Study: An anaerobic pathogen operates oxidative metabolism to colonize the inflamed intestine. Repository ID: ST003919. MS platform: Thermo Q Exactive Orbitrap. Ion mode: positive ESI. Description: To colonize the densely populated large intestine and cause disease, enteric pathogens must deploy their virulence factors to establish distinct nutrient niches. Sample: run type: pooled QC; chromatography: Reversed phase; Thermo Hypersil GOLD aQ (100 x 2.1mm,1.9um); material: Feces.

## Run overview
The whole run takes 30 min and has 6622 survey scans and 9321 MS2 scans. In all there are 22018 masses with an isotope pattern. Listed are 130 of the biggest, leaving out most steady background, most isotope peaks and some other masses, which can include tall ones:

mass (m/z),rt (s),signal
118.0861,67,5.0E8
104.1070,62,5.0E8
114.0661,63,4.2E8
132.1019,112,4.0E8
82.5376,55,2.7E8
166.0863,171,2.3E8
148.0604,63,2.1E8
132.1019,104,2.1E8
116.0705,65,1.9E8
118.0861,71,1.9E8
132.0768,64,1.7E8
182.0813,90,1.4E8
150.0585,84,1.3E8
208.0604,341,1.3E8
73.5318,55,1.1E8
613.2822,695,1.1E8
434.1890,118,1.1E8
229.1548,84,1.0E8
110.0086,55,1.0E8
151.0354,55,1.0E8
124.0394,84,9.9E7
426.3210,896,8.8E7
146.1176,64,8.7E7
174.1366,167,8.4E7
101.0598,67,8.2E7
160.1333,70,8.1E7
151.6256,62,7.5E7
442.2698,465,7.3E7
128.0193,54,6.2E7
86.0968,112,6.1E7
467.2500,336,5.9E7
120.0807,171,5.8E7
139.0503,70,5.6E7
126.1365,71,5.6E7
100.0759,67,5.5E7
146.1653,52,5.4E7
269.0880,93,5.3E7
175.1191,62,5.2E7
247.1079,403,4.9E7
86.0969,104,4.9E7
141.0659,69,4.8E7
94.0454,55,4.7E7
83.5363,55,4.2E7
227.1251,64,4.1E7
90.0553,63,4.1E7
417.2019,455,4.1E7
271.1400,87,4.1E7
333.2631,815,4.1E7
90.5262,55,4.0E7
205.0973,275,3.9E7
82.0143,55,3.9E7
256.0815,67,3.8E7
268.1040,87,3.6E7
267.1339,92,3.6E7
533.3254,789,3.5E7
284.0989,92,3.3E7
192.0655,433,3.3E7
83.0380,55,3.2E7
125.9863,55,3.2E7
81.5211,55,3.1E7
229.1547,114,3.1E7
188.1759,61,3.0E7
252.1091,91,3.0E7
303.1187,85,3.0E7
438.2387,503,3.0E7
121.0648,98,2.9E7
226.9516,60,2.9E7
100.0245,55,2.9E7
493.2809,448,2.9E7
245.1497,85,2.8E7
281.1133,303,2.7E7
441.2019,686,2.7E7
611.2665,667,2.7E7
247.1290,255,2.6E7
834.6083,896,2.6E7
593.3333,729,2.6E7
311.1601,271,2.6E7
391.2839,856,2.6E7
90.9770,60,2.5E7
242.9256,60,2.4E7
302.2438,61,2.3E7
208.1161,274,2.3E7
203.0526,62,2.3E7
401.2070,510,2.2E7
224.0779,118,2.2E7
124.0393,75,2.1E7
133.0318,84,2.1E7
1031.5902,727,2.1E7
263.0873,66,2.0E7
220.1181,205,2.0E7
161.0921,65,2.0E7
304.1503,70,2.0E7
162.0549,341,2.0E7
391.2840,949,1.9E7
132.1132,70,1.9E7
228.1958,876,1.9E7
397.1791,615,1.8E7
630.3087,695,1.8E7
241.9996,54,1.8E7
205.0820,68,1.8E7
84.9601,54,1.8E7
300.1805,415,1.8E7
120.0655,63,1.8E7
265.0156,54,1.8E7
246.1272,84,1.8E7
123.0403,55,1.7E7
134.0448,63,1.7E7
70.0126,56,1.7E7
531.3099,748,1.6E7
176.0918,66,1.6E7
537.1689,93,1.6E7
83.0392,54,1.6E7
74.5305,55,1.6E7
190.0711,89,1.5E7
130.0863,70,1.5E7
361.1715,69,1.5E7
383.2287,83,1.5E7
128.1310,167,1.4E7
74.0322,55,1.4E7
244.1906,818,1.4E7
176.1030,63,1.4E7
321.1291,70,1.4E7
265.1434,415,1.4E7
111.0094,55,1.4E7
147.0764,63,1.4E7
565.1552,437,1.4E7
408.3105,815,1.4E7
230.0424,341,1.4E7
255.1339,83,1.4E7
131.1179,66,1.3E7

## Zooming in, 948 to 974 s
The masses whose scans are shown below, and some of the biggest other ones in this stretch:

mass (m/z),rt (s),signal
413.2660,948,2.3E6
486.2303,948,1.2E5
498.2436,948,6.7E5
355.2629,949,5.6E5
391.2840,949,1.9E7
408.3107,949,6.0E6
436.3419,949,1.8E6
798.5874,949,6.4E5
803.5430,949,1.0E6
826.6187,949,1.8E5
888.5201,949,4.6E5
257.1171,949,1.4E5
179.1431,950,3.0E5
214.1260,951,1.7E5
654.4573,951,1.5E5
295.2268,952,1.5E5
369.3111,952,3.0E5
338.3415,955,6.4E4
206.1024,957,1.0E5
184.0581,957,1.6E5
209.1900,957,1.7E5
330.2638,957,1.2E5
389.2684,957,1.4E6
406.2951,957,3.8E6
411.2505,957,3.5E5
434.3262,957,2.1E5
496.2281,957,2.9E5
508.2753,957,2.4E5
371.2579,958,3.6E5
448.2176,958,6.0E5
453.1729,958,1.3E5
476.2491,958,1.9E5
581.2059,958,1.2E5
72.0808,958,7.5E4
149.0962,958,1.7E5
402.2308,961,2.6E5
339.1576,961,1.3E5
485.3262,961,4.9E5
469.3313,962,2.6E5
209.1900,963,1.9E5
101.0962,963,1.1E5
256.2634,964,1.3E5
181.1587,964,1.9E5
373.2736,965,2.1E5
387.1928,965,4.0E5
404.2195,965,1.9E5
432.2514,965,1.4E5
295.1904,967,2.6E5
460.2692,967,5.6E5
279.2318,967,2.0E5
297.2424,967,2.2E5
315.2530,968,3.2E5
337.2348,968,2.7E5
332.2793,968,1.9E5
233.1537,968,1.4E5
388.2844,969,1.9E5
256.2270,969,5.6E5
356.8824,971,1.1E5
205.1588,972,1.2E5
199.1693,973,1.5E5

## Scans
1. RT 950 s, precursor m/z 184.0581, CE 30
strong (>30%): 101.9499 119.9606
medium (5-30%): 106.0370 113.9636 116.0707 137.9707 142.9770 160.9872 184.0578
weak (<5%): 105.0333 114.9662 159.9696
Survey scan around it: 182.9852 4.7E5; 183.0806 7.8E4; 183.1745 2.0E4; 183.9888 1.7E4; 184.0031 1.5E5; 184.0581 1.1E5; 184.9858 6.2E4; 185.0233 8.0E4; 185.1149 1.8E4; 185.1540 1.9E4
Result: Likely inorganic or metal-containing ion. Estimated probability 0.80. The spectrum may be mixed.

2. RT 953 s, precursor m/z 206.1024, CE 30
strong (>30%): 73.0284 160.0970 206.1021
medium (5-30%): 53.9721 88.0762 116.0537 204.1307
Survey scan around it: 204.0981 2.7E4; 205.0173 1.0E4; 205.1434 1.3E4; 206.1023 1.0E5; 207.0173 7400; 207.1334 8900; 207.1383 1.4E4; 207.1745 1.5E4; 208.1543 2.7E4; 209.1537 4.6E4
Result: C8H16NO5+; most likely C8H15NO5 as [M+H]+. No structure assigned. Estimated probability 0.88.
Candidates for C8H15NO5 [M+H]+, with the chance of each:
O=COCCN(CCO)CCOC=O (in silico), p=0.12
something else, p=0.88
Peak formulas, by exact mass:
m/z 73.0284 C3H5O2+
m/z 88.0762 C4H10NO+
m/z 160.0970 C7H14NO3+
m/z 206.1021 C8H16NO5+ precursor

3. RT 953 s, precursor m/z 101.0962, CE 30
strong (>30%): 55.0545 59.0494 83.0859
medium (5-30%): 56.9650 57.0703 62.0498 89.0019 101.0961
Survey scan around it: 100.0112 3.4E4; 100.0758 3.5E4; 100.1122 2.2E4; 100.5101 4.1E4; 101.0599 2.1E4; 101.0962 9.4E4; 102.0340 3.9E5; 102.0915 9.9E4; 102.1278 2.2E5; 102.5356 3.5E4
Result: C6H13O+; most likely C6H12O as [M+H]+. No structure assigned. Estimated probability 0.72. The spectrum may be mixed.
Peak formulas, by exact mass:
m/z 55.0545 C4H7+
m/z 57.0703 C4H9+
m/z 59.0494 C3H7O+
m/z 83.0859 C6H11+
m/z 101.0961 C6H13O+ precursor

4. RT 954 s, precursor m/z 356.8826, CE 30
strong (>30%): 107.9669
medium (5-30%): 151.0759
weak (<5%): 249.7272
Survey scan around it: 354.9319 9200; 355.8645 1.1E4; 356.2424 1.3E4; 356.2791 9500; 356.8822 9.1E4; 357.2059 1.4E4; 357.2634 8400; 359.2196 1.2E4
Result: Likely inorganic or metal-containing ion. Estimated probability 0.65.

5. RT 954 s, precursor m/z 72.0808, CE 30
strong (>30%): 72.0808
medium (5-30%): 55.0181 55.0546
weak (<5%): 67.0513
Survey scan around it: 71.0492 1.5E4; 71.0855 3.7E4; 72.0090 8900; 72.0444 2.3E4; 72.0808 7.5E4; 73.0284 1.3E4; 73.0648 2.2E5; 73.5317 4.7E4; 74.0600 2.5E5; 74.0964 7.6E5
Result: Ion formula C4H10N+; adduct and structure open. May be an in-source fragment.

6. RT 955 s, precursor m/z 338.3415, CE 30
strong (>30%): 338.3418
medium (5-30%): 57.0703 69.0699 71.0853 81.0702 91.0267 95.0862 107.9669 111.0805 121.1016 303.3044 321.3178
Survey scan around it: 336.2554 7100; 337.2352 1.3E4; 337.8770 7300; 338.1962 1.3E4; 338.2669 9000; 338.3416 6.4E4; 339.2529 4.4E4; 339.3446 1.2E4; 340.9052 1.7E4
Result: Ion formula C22H44NO+; adduct and structure open. Estimated probability 1.00. Likely class: Fatty Acyls.
Peak formulas, by exact mass:
m/z 57.0703 C4H9+
m/z 69.0699 C5H9+
m/z 71.0853 C5H11+
m/z 81.0702 C6H9+
m/z 95.0862 C7H11+
m/z 111.0805 C7H11O+
m/z 121.1016 C9H13+
m/z 303.3044 C22H39+
m/z 338.3418 C22H44NO+ precursor

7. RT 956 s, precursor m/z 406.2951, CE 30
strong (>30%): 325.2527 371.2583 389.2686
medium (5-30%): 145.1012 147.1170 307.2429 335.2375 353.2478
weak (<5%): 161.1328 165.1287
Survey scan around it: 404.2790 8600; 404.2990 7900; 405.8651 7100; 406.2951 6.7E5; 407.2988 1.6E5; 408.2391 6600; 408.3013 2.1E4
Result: Ion formula C24H40NO4+; adduct and structure open. Estimated probability 1.00. Likely class: Steroids and steroid derivatives.
Peak formulas, by exact mass:
m/z 145.1012 C11H13+
m/z 147.1170 C11H15+
m/z 307.2429 C23H31+
m/z 325.2527 C23H33O+
m/z 335.2375 C24H31O+
m/z 353.2478 C24H33O2+
m/z 371.2583 C24H35O3+
m/z 389.2686 C24H37O4+

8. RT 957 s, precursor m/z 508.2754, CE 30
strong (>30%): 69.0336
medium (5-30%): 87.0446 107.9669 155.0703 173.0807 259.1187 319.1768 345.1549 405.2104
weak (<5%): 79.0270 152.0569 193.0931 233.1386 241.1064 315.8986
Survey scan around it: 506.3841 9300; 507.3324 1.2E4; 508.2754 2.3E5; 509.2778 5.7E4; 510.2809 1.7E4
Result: C23H42NO11+; most likely C23H38O11 as [M+NH4]+. No structure assigned. Estimated probability 0.78.
Candidates for C23H38O11 [M+NH4]+, with the chance of each:
CC(O)CC(=O)OC(C)CC(=O)OC(C)CC(=O)OC(C)CC(=O)OC(C)CC(=O)OC(C)C (in silico), p=0.17
something else, p=0.83
Peak formulas, by exact mass:
m/z 69.0336 C4H5O+
m/z 87.0446 C4H7O2+
m/z 155.0703 C8H11O3+
m/z 173.0807 C8H13O4+
m/z 259.1187 C12H19O6+
m/z 345.1549 C16H25O8+

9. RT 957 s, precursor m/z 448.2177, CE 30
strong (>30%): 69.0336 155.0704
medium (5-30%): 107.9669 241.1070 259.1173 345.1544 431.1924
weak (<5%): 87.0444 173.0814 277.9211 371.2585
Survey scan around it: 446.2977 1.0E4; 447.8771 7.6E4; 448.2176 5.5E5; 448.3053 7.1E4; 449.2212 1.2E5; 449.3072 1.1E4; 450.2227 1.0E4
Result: [M+NH4]+ of C20H30O10; best candidate, uncertain: CC1CC(=O)OC(C)CC(=O)OC(C)CC(=O)OC(C)CC(=O)OC(C)CC(=O)O1. Estimated probability 0.51. Likely class: Carboxylic acids and derivatives.
Candidates for C20H30O10 [M+NH4]+, with the chance of each:
CC1CC(=O)OC(C)CC(=O)OC(C)CC(=O)OC(C)CC(=O)OC(C)CC(=O)O1, p=0.51
something else, p=0.49
Peak formulas, by exact mass:
m/z 69.0336 C4H5O+
m/z 87.0444 C4H7O2+
m/z 155.0704 C8H11O3+
m/z 241.1070 C12H17O5+
m/z 259.1173 C12H19O6+
m/z 345.1544 C16H25O8+
m/z 431.1924 C20H31O10+

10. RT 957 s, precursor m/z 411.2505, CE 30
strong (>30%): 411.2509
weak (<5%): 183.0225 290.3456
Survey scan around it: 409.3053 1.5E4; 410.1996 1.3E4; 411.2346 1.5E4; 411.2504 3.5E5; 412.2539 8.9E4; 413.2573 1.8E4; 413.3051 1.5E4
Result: Comes out with scan 7, and together they fit one molecule, C24H36O4, as [M+NH4]+ there and [M+Na]+ here. That would make the ion C24H36NaO4+.

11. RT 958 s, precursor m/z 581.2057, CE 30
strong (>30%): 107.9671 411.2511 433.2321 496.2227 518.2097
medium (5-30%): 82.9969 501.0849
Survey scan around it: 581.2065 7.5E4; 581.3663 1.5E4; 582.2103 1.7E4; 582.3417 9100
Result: Tentative formulas, best first: C22H38N4O10PS+ 0.27.

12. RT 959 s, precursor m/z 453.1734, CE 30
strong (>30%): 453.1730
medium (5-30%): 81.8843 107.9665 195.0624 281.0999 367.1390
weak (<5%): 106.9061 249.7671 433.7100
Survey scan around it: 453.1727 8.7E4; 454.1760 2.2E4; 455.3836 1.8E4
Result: Elutes with scan 9, and together they fit one molecule, C20H30O10, as [M+NH4]+ there and [M+Na]+ here. So this ion is probably C20H30NaO10+.
Candidates for C20H30O10 [M+Na]+, with the chance of each:
CC(C)CC1OC(=O)COC(=O)C(C(C)C)OC(=O)C(C(C)C)OC(=O)COC1=O (in silico), p=0.12
CC(C)CC1OC(=O)C(C)OC(=O)C(C)OC(=O)COC(=O)C(CC(C)C)OC1=O (in silico), p=0.03
something else, p=0.85
Peak formulas, by exact mass:
m/z 195.0624 C8H12NaO4+
m/z 281.0999 C12H18NaO6+
m/z 367.1390 C18H23O8+
m/z 453.1730 C20H30NaO10+ precursor

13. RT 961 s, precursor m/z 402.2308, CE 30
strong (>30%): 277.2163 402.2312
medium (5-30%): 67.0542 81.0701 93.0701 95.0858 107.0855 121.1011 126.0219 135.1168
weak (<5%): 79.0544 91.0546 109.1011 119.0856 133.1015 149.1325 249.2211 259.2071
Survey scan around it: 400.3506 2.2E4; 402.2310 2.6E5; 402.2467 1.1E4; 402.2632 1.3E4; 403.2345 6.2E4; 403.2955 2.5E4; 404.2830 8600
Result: Tentatively the lipid FA 18:3;O amide of taurine (C20H35NO5S, [M+H]+). Estimated probability 0.60.
Peak formulas, by exact mass:
m/z 67.0542 C5H7+
m/z 79.0544 C6H7+
m/z 81.0701 C6H9+
m/z 93.0701 C7H9+
m/z 95.0858 C7H11+
m/z 107.0855 C8H11+
m/z 119.0856 C9H11+
m/z 121.1011 C9H13+
m/z 126.0219 C2H8NO3S+
m/z 133.1015 C10H13+
m/z 135.1168 C10H15+
m/z 149.1325 C11H17+
m/z 249.2211 C17H29O+
m/z 277.2163 C18H29O2+
m/z 402.2312 C20H36NO5S+ precursor

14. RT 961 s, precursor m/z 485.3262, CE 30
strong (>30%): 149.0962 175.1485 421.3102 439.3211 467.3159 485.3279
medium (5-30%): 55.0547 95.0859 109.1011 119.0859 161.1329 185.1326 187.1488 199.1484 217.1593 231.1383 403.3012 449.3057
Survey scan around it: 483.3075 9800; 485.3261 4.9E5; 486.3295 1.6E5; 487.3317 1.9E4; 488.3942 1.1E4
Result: C30H45O5+; most likely C30H44O5 as [M+H]+. No structure assigned. Estimated probability 0.84. Likely class: Prenol lipids.
Peak formulas, by exact mass:
m/z 55.0547 C4H7+
m/z 95.0859 C7H11+
m/z 109.1011 C8H13+
m/z 119.0859 C9H11+
m/z 149.0962 C10H13O+
m/z 161.1329 C12H17+
m/z 175.1485 C13H19+
m/z 185.1326 C14H17+
m/z 187.1488 C14H19+
m/z 199.1484 C15H19+
m/z 217.1593 C15H21O+
m/z 231.1383 C15H19O2+
m/z 421.3102 C29H41O2+
m/z 439.3211 C29H43O3+
m/z 449.3057 C30H41O3+
m/z 467.3159 C30H43O4+
m/z 485.3279 C30H45O5+ precursor

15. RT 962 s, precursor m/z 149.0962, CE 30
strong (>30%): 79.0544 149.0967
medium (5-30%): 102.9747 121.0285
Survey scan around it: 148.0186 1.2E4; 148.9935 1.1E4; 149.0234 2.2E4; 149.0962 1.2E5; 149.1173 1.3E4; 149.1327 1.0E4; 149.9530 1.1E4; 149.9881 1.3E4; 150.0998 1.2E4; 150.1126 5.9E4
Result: Ion formula C10H13O+; adduct and structure open. Estimated probability 0.96.
Candidates for C10H12O [M+H]+, with the chance of each:
Isobutyrophenone, CC(C)C(=O)c1ccccc1, p=0.28
deca-2,5,7,9-tetraen-4-one, C=CC=CC=CC(=O)C=CC, p=0.03
something else, p=0.69
Peak formulas, by exact mass:
m/z 79.0544 C6H7+
m/z 149.0967 C10H13O+ precursor

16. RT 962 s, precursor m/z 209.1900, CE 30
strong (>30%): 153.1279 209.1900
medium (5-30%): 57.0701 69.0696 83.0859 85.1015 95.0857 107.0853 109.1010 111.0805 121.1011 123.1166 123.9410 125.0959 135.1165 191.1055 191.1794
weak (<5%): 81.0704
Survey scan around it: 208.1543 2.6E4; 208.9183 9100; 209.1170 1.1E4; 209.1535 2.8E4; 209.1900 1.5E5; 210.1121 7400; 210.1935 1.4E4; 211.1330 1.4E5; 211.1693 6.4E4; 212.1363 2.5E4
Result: Ion formula C14H25O+; adduct and structure open. Estimated probability 1.00.
Peak formulas, by exact mass:
m/z 57.0701 C4H9+
m/z 69.0696 C5H9+
m/z 81.0704 C6H9+
m/z 83.0859 C6H11+
m/z 85.1015 C6H13+
m/z 95.0857 C7H11+
m/z 107.0853 C8H11+
m/z 109.1010 C8H13+
m/z 111.0805 C7H11O+
m/z 121.1011 C9H13+
m/z 123.1166 C9H15+
m/z 125.0959 C8H13O+
m/z 135.1165 C10H15+
m/z 153.1279 C10H17O+
m/z 191.1794 C14H23+
m/z 209.1900 C14H25O+ precursor

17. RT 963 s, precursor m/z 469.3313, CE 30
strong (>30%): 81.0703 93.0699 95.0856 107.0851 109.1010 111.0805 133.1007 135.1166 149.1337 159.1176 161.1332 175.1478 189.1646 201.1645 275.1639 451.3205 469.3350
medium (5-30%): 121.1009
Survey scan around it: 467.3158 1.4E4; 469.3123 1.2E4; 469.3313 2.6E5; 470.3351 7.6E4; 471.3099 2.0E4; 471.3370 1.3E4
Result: Losses from the precursor: H2O to 451.3205. By mass alone: 135.1166 C10H15+, 121.1009 C9H13+, 111.0805 C7H11O+, 109.1010 C8H13+, 107.0851 C8H11+, 95.0856 C7H11+, 93.0699 C7H9+, 81.0703 C6H9+.

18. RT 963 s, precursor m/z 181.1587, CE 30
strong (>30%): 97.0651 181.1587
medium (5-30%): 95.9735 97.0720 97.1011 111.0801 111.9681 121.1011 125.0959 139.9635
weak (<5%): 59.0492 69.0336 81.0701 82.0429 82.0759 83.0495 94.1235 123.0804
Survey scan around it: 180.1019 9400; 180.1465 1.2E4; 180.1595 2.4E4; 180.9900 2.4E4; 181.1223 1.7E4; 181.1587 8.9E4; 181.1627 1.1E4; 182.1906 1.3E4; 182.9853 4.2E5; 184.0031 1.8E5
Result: C12H21O+; most likely C12H20O as [M+H]+. No structure assigned. Estimated probability 0.88.
Peak formulas, by exact mass:
m/z 59.0492 C3H7O+
m/z 69.0336 C4H5O+
m/z 81.0701 C6H9+
m/z 83.0495 C5H7O+
m/z 97.0651 C6H9O+
m/z 97.1011 C7H13+
m/z 111.0801 C7H11O+
m/z 121.1011 C9H13+
m/z 123.0804 C8H11O+
m/z 125.0959 C8H13O+
m/z 181.1587 C12H21O+ precursor

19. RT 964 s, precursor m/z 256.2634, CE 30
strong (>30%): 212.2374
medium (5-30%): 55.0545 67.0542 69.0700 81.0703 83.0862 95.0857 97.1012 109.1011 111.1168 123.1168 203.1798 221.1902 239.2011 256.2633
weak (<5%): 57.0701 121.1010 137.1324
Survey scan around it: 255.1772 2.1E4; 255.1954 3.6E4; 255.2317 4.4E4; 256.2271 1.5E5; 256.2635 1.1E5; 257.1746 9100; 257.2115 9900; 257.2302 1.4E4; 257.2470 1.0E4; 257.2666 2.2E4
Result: Ion formula C16H34NO+; adduct and structure open. Estimated probability 0.99.
Peak formulas, by exact mass:
m/z 55.0545 C4H7+
m/z 57.0701 C4H9+
m/z 67.0542 C5H7+
m/z 69.0700 C5H9+
m/z 81.0703 C6H9+
m/z 83.0862 C6H11+
m/z 95.0857 C7H11+
m/z 97.1012 C7H13+
m/z 109.1011 C8H13+
m/z 111.1168 C8H15+
m/z 121.1010 C9H13+
m/z 123.1168 C9H15+
m/z 212.2374 C14H30N+
m/z 256.2633 C16H34NO+ precursor

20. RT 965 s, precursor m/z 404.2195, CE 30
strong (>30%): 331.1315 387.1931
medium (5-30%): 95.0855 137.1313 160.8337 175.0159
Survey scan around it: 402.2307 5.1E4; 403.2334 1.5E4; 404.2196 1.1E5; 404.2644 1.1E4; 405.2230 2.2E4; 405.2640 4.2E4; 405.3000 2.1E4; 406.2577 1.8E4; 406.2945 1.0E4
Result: Likely metal adduct ion. Estimated probability 0.57.

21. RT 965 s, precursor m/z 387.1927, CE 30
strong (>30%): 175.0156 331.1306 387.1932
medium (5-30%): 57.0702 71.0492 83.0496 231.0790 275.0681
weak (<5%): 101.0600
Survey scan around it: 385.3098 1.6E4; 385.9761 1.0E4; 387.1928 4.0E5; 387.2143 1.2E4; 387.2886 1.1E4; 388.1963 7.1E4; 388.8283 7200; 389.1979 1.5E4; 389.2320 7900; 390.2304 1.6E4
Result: Tentative composition C21H27N2O5+.

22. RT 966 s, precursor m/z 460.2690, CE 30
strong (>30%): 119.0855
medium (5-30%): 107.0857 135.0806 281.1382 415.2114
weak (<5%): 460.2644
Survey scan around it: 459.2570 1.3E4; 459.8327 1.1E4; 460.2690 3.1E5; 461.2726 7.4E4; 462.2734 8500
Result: Losses from the precursor: C2H7N to 415.2114. Tentative formulas, best first: C26H38NO6+ 0.90. If C26H38NO6+: fragments: 415.2114 C24H31O6+, 281.1382 C15H21O5+, 135.0806 C9H11O+, 119.0855 C9H11+, 107.0857 C8H11+.

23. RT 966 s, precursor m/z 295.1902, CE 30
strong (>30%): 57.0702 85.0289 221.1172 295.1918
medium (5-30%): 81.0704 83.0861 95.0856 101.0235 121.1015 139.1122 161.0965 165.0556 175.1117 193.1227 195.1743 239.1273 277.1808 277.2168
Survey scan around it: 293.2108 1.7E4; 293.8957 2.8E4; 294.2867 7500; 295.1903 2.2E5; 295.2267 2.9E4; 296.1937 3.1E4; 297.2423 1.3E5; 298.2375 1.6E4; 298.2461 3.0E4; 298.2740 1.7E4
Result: C17H27O4+; most likely C17H26O4 as [M+H]+. No structure assigned. Estimated probability 0.87.
Peak formulas, by exact mass:
m/z 57.0702 C4H9+
m/z 81.0704 C6H9+
m/z 83.0861 C6H11+
m/z 85.0289 C4H5O2+
m/z 95.0856 C7H11+
m/z 101.0235 C4H5O3+
m/z 121.1015 C9H13+
m/z 139.1122 C9H15O+
m/z 161.0965 C11H13O+
m/z 165.0556 C9H9O3+
m/z 175.1117 C12H15O+
m/z 193.1227 C12H17O2+
m/z 195.1743 C13H23O+
m/z 221.1172 C13H17O3+
m/z 239.1273 C13H19O4+
m/z 277.1808 C17H25O3+
m/z 295.1918 C17H27O4+ precursor

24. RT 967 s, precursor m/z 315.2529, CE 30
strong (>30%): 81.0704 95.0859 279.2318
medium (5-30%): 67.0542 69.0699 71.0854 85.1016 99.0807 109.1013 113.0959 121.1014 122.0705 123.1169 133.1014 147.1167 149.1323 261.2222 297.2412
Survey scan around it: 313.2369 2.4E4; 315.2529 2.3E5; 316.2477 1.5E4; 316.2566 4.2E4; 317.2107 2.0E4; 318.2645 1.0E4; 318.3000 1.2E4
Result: C18H35O4+; most likely C18H34O4 as [M+H]+. No structure assigned. Estimated probability 0.90.
Peak formulas, by exact mass:
m/z 67.0542 C5H7+
m/z 69.0699 C5H9+
m/z 71.0854 C5H11+
m/z 81.0704 C6H9+
m/z 85.1016 C6H13+
m/z 95.0859 C7H11+
m/z 99.0807 C6H11O+
m/z 109.1013 C8H13+
m/z 113.0959 C7H13O+
m/z 121.1014 C9H13+
m/z 123.1169 C9H15+
m/z 133.1014 C10H13+
m/z 147.1167 C11H15+
m/z 149.1323 C11H17+
m/z 261.2222 C18H29O+
m/z 279.2318 C18H31O2+

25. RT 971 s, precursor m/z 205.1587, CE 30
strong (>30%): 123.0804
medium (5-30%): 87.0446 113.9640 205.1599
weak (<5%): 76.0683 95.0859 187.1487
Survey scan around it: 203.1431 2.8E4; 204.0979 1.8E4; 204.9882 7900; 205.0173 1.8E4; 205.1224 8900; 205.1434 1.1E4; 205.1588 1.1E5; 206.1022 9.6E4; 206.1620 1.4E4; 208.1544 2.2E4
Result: Ion formula C14H21O+; adduct and structure open. Estimated probability 0.95.
Candidates for C14H20O [M+H]+, with the chance of each:
Cyclomenol, Cc1cc(C)c(C2CCCCC2)c(O)c1, p=0.17
something else, p=0.83
Peak formulas, by exact mass:
m/z 95.0859 C7H11+
m/z 123.0804 C8H11O+
m/z 187.1487 C14H19+
m/z 205.1599 C14H21O+ precursor

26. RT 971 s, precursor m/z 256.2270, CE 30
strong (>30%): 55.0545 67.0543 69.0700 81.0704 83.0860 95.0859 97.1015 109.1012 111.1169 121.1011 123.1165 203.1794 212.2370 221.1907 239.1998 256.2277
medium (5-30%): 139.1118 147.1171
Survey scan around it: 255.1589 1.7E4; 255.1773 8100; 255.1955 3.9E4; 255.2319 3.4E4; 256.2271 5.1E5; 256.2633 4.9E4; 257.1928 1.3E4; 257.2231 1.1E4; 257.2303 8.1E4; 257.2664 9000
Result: Ion formula C15H30NO2+; adduct and structure open. Estimated probability 0.99.
Peak formulas, by exact mass:
m/z 55.0545 C4H7+
m/z 67.0543 C5H7+
m/z 69.0700 C5H9+
m/z 81.0704 C6H9+
m/z 83.0860 C6H11+
m/z 95.0859 C7H11+
m/z 97.1015 C7H13+
m/z 109.1012 C8H13+
m/z 111.1169 C8H15+
m/z 121.1011 C9H13+
m/z 123.1165 C9H15+
m/z 139.1118 C9H15O+
m/z 203.1794 C15H23+
m/z 212.2370 C14H30N+
m/z 221.1907 C15H25O+
m/z 239.1998 C15H27O2+
m/z 256.2277 C15H30NO2+ precursor

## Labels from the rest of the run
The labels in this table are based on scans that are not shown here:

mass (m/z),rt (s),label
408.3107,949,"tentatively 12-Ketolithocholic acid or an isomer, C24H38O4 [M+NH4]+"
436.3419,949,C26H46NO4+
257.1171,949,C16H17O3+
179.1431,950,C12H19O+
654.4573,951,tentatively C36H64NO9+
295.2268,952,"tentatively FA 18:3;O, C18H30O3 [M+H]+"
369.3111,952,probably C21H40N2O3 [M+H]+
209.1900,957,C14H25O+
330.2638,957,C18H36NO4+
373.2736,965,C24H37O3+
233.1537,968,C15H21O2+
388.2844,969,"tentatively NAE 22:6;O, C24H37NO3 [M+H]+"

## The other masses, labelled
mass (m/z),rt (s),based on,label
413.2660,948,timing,probably [M+Na]+ of the molecule that gives 408.3107 (tentatively 12-Ketolithocholic acid or an isomer)
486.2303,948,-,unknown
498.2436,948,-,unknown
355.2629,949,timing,probably [M+H-2H2O]+ of the molecule that gives 408.3107 (tentatively 12-Ketolithocholic acid or an isomer)
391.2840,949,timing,probably [M+H]+ of the molecule that gives 408.3107 (tentatively 12-Ketolithocholic acid or an isomer)
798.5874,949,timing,probably [2M+NH4]+ of the molecule that gives 408.3107 (tentatively 12-Ketolithocholic acid or an isomer)
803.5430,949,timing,probably [2M+Na]+ of the molecule that gives 408.3107 (tentatively 12-Ketolithocholic acid or an isomer)
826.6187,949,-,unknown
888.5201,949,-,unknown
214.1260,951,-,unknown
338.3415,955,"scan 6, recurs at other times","C22H44NO+ (perhaps background, or a peak's tail)"
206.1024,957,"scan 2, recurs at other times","probably C8H15NO5 [M+H]+ (perhaps background, or a peak's tail)"
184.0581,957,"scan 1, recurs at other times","probably an inorganic or metal-containing ion (perhaps background, or a peak's tail)"
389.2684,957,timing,probably [M+H]+ of the molecule that gives 406.2951 (C24H36O4)
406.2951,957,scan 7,"C24H40NO4+, which with 389.2684, 411.2505 and 371.2579 fits [M+NH4]+ of C24H36O4"
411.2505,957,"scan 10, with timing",probably [M+Na]+ of the molecule that gives 406.2951 (C24H36O4)
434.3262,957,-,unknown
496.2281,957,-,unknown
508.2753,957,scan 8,probably C23H38O11 [M+NH4]+
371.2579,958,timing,probably [M+H-H2O]+ of the molecule that gives 406.2951 (C24H36O4)
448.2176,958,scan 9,"tentatively CC1CC(=O)OC(C)CC(=O)OC(C)CC(=O)OC(C)CC(=O)OC(C)CC(=O)O1, C20H30O10 [M+NH4]+, usually a lab contaminant"
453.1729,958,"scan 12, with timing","probably [M+Na]+ of the molecule that gives 448.2176 (C20H30O10), usually a lab contaminant"
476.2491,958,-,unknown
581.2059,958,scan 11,unknown
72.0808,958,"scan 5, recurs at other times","probably C4H10N+ (perhaps background, or a peak's tail)"
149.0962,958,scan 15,C10H13O+
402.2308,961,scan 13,"tentatively FA 18:3;O amide of taurine, C20H35NO5S [M+H]+"
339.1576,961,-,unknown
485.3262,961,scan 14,probably C30H44O5 [M+H]+
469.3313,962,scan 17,unknown
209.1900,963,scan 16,C14H25O+
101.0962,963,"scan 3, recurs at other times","probably C6H12O [M+H]+ (the spectrum may be mixed) (perhaps background, or a peak's tail)"
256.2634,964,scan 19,C16H34NO+
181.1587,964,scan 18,probably C12H20O [M+H]+
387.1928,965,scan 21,tentatively C21H27N2O5+
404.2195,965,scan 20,probably a metal adduct ion
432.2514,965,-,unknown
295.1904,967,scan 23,probably C17H26O4 [M+H]+
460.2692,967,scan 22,unknown
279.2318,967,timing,probably [M+H-2H2O]+ of the molecule that gives 315.2530 (C18H34O4)
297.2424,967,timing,probably [M+H-H2O]+ of the molecule that gives 315.2530 (C18H34O4)
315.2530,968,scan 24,probably C18H34O4 [M+H]+
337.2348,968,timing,probably [M+Na]+ of the molecule that gives 315.2530 (C18H34O4)
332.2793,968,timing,probably [M+NH4]+ of the molecule that gives 315.2530 (C18H34O4)
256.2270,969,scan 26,C15H30NO2+
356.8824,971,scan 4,probably an inorganic or metal-containing ion
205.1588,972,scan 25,C14H21O+
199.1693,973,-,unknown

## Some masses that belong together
- At 949 s, 6 masses probably come from one molecule, tentatively 12-Ketolithocholic acid or an isomer (C24H38O4): 408.3107 [M+NH4]+, 391.2840 [M+H]+, 413.2660 [M+Na]+, 355.2629 [M+H-2H2O]+, 803.5430 [2M+Na]+ and 798.5874 [2M+NH4]+.
- At 957 s, 4 masses probably come from one molecule, C24H36O4: 406.2951 [M+NH4]+, 389.2684 [M+H]+, 411.2505 [M+Na]+ and 371.2579 [M+H-H2O]+.
- At 958 s, 2 masses probably come from one molecule, tentatively CC1CC(=O)OC(C)CC(=O)OC(C)CC(=O)OC(C)CC(=O)OC(C)CC(=O)O1 (C20H30O10), usually a lab contaminant: 448.2176 [M+NH4]+ and 453.1729 [M+Na]+.
- At 968 s, 5 masses probably come from one molecule, C18H34O4: 315.2530 [M+H]+, 337.2348 [M+Na]+, 332.2793 [M+NH4]+, 297.2424 [M+H-H2O]+ and 279.2318 [M+H-2H2O]+.